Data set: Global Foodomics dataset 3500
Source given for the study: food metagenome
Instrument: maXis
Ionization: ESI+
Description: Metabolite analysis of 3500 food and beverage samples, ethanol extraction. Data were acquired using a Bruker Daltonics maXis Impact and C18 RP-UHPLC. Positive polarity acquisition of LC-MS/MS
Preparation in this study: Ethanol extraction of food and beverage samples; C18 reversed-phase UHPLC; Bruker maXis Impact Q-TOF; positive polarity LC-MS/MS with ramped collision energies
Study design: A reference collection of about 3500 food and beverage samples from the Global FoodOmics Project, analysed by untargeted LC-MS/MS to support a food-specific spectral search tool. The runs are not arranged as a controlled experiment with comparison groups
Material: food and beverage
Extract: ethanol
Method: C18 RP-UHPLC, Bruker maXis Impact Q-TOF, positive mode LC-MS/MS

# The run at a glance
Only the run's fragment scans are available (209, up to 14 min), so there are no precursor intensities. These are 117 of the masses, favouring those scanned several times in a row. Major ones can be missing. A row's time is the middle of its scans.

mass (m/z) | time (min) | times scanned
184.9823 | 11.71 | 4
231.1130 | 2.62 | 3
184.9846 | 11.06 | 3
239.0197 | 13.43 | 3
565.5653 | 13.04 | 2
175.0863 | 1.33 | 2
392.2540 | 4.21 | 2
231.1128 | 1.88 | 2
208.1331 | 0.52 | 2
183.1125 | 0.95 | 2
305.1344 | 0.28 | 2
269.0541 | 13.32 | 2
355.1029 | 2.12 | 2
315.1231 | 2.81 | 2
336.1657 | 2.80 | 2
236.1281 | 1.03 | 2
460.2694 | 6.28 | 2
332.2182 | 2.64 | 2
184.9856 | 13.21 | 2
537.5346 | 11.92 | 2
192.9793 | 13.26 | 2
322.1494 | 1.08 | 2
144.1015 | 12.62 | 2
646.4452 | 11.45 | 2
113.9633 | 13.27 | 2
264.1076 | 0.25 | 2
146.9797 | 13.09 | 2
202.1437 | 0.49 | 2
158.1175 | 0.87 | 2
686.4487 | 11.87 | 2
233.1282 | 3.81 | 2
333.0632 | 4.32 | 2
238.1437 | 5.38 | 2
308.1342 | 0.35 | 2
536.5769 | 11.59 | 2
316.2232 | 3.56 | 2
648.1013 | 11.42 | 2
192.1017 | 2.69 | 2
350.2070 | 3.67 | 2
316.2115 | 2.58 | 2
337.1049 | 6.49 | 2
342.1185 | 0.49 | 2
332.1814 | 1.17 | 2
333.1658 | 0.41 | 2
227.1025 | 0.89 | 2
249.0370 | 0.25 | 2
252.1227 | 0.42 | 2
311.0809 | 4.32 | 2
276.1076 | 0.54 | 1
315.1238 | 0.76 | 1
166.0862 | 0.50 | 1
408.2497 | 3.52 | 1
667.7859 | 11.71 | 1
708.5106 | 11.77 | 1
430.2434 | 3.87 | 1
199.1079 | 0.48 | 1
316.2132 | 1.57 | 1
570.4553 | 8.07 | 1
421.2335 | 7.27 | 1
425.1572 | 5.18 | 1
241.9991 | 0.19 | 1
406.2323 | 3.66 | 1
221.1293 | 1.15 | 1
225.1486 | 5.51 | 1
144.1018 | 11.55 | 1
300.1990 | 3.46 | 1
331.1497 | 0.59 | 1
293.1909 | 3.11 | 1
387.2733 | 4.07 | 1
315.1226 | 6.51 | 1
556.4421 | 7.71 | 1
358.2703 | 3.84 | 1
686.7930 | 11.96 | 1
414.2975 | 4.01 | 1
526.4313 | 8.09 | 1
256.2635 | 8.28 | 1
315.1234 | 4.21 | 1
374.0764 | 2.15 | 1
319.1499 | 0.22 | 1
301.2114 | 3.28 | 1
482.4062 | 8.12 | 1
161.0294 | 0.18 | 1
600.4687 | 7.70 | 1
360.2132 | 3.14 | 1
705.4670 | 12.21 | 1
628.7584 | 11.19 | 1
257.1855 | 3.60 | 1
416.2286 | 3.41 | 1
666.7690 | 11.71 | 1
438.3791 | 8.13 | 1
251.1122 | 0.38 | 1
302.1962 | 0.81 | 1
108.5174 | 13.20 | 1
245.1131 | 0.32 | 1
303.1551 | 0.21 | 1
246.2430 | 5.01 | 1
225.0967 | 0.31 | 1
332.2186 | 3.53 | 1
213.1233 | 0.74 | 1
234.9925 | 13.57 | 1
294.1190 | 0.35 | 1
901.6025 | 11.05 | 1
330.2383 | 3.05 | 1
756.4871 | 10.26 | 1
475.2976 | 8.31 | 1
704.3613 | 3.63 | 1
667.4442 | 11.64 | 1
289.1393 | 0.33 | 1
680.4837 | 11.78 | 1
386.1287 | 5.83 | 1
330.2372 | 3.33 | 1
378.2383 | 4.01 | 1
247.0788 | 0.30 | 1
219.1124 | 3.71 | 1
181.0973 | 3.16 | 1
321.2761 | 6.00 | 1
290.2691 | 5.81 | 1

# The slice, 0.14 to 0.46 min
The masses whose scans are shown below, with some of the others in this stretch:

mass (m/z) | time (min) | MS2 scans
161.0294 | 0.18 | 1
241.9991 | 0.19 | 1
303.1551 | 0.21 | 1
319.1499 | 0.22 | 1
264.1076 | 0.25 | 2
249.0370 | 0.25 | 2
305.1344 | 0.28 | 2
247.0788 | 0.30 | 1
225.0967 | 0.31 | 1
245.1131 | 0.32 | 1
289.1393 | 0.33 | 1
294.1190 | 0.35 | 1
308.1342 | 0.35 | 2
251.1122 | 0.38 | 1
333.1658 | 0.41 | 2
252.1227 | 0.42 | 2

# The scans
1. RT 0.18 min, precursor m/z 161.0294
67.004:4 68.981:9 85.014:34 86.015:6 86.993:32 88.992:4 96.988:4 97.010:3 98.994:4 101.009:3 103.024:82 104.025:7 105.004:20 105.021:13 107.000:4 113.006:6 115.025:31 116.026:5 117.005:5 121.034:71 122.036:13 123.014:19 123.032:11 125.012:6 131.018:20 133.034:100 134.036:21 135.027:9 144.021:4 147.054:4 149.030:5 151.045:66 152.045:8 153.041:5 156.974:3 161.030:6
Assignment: Reads as magnesium adduct ion (MgC4H9O5+).

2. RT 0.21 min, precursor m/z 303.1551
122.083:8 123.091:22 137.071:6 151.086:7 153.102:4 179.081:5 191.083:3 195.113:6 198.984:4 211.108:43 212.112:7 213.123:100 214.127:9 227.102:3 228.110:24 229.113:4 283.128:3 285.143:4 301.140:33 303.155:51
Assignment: Ion C13H23N2O6+, likely [M+H]+ of C13H22N2O6; structure open.
Structure candidates for C13H22N2O6 [M+H]+, most likely first:
  CC(c1cnc(CC(O)C(O)CO)cn1)C(O)C(O)CO: 5%
  Palythinol, COC1=C(NC(C)CO)CC(O)(CO)CC1=NCC(=O)O: 3%
  COC1=C(NCC(C)O)CC(O)(CO)CC1=NCC(=O)O: 3%
  none of these: 89%

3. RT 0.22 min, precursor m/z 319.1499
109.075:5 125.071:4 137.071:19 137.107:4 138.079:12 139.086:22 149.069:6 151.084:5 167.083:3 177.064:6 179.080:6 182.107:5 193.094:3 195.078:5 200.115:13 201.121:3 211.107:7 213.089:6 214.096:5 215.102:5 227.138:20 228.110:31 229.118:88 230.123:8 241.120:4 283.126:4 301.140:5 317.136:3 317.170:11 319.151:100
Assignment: Candidate ion formulas, none certain: C13H23N2O7+ 0.77. If right, neutral C13H22N2O7, [M+H]+. Precursor loses C6H12O6 to 139.086.

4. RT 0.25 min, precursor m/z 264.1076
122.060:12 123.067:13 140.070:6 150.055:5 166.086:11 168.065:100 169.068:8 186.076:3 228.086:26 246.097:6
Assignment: Ion C10H18NO7+, likely [M+H]+ of C10H17NO7; structure open.

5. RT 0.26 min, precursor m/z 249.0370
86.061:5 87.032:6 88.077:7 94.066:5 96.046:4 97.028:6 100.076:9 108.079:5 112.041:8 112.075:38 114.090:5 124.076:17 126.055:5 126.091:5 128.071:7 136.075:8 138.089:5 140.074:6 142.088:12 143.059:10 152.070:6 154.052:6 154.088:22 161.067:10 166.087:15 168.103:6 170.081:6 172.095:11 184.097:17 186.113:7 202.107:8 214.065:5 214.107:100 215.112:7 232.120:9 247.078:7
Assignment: Fragments with one fitting formula: 100.076 C5H10NO+.

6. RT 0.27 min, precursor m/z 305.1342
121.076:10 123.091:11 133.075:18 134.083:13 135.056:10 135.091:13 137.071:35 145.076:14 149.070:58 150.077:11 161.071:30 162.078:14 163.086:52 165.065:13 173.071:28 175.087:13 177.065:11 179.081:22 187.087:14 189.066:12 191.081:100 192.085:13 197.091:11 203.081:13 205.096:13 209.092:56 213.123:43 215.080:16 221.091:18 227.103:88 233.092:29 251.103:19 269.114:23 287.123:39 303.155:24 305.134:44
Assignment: Level 3: C12H20N2O7 | [M+H]+ | Deoxyfructosazine or isomer | OCC(O)C(O)Cc1cnc(C(O)C(O)C(O)CO)cn1

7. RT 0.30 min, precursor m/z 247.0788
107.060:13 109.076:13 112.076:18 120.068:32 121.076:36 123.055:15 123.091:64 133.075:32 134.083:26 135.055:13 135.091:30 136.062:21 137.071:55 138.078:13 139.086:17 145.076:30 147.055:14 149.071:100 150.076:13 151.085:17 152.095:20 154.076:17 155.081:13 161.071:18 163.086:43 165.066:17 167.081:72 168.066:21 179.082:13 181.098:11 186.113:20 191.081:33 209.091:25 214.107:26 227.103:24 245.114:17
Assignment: Tentative composition C8H16NaO7+. This ion alone may not settle the call. Much of the strong signal is not assigned to this ion.

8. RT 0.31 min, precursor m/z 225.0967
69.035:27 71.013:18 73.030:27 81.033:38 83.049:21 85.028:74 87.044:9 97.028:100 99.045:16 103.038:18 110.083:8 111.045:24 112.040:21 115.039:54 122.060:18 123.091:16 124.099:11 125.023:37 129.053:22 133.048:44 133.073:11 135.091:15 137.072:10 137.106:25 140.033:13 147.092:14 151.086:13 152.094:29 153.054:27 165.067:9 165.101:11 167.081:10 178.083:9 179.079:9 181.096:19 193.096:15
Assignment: Tentative composition C8H17O7+.
Structure candidates for C8H16O7 [M+H]+, most likely first:
  2,6-bis(hydroxymethyl)-2-methoxyoxane-3,4,5-triol, COC1(CO)OC(CO)C(O)C(O)C1O: 9%
  2-(1,2-dihydroxyethyl)-6-methoxyoxane-3,4,5-triol, COC1OC(C(O)CO)C(O)C(O)C1O: 5%
  none of these: 86%

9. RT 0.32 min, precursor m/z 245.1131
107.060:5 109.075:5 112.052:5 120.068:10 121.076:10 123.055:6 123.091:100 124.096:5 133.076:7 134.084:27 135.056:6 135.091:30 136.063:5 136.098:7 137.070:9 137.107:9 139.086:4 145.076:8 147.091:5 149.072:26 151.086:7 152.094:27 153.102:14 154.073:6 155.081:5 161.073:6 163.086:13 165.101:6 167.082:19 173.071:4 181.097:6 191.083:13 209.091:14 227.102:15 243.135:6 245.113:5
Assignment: Tentative composition C10H17N2O5+.
Structure candidates for C10H16N2O5 [M+H]+, most likely first:
  1-[5-(3,3-dihydroxypropyl)pyrazin-2-yl]propane-1,2,3-triol, OCC(O)C(O)c1cnc(CCC(O)O)cn1: 6%
  CC(=O)c1nc(C(O)C(O)C(O)CO)c(C)[nH]1: 4%
  O=C1C=C(NCCO)C(O)(O)C=C1NCCO: 3%
  none of these: 87%

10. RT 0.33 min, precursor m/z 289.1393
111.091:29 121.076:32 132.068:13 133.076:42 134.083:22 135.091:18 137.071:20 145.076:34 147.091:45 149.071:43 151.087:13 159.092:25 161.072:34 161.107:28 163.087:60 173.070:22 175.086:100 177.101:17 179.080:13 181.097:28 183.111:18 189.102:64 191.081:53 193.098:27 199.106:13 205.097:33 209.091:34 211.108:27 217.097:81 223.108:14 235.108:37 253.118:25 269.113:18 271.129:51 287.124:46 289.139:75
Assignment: Ion C12H21N2O6+, likely [M+H]+ of C12H20N2O6; structure open. Likely class: Diazines.
Structure candidates for C12H20N2O6 [M+H]+, most likely first:
  4-[6-(2,3,4-trihydroxybutyl)pyrazin-2-yl]butane-1,2,3-triol, OCC(O)C(O)Cc1cncc(CC(O)C(O)CO)n1: 9%
  4-[5-(2,3,4-trihydroxybutyl)pyrazin-2-yl]butane-1,2,3-triol, OCC(O)C(O)Cc1cnc(CC(O)C(O)CO)cn1 (in silico): 6%
  none of these: 85%

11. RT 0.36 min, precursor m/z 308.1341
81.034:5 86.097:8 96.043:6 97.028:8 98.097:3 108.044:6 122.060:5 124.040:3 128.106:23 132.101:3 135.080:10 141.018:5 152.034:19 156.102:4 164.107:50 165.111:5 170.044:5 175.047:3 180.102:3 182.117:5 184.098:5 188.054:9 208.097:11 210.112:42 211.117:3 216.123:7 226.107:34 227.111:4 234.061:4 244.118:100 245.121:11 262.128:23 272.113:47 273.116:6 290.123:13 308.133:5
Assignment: Ion C12H22NO8+, likely [M+H]+ of C12H21NO8; structure open.
Structure candidates for C12H21NO8 [M+H]+, most likely first:
  CC(C)CC(NC(=O)C1OC(O)C(O)C(O)C1O)C(=O)O (in silico): 17%
  CC(C)CC(NC(=O)C(O)C(O)C(O)C(O)C=O)C(=O)O (in silico): 4%
  none of these: 79%

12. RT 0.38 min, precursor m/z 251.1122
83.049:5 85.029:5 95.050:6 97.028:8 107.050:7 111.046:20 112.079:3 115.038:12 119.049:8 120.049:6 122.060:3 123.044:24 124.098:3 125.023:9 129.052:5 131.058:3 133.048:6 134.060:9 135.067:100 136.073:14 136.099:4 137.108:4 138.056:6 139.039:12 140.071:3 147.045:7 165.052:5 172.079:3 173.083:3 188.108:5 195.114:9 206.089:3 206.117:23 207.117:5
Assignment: Fragments with one fitting formula: 138.056 C7H8NO2+, 115.038 C5H7O3+, 95.050 C6H7O+, 85.029 C4H5O2+.

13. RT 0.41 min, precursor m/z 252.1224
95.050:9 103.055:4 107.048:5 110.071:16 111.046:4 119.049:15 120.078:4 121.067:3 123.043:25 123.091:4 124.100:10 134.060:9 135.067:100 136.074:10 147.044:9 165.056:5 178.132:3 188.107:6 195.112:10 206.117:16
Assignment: Ion C13H18NO4+, likely [M+H]+ of C13H17NO4; structure open.
Structure candidates for C13H17NO4 [M+H]+, most likely first:
  CC(=O)C(C)NC(Cc1ccc(O)cc1)C(=O)O (in silico): 15%
  O=C(O)C(Cc1ccc(O)cc1)NCC=CCO (in silico): 3%
  none of these: 82%

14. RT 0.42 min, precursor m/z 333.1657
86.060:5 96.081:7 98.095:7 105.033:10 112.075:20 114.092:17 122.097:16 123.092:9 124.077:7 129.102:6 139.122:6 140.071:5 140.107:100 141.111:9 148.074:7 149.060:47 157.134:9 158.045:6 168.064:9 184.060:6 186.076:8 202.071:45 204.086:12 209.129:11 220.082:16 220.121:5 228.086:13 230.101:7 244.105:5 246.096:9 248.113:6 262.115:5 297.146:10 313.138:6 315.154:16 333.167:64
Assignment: Tentative composition C14H25N2O7+.

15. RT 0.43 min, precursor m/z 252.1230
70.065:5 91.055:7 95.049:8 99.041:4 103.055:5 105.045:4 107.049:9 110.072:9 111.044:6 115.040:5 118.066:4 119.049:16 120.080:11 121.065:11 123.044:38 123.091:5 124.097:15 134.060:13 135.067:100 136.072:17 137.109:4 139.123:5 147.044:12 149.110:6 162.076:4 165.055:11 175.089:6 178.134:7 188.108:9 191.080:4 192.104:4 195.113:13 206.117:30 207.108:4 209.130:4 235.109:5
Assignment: Ion C13H18NO4+, likely [M+H]+ of C13H17NO4; structure open.
Structure candidates for C13H17NO4 [M+H]+, most likely first:
  CC(=O)C(C)NC(Cc1ccc(O)cc1)C(=O)O (in silico): 15%
  O=C(O)C(Cc1ccc(O)cc1)NCC=CCO (in silico): 3%
  none of these: 82%

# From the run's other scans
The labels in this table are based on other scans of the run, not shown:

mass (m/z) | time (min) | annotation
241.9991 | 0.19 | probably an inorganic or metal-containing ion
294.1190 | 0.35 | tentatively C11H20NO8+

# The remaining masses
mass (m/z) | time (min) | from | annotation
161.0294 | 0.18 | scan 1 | probably a magnesium adduct ion
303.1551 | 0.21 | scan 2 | probably C13H22N2O6 [M+H]+
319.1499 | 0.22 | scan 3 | unlabelled
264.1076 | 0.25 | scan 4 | probably C10H17NO7 [M+H]+
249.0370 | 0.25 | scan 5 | unlabelled
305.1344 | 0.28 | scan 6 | tentatively Deoxyfructosazine or an isomer, C12H20N2O7 [M+H]+
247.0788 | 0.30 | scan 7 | tentatively C8H16NaO7+ (the spectrum may be mixed)
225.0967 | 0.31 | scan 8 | tentatively C8H17O7+
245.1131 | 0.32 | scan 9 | tentatively C10H17N2O5+
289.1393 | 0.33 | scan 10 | probably C12H20N2O6 [M+H]+
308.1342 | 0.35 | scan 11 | probably C12H21NO8 [M+H]+
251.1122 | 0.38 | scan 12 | unlabelled
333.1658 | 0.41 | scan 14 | tentatively C14H25N2O7+
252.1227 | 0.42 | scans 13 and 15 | probably C13H17NO4 [M+H]+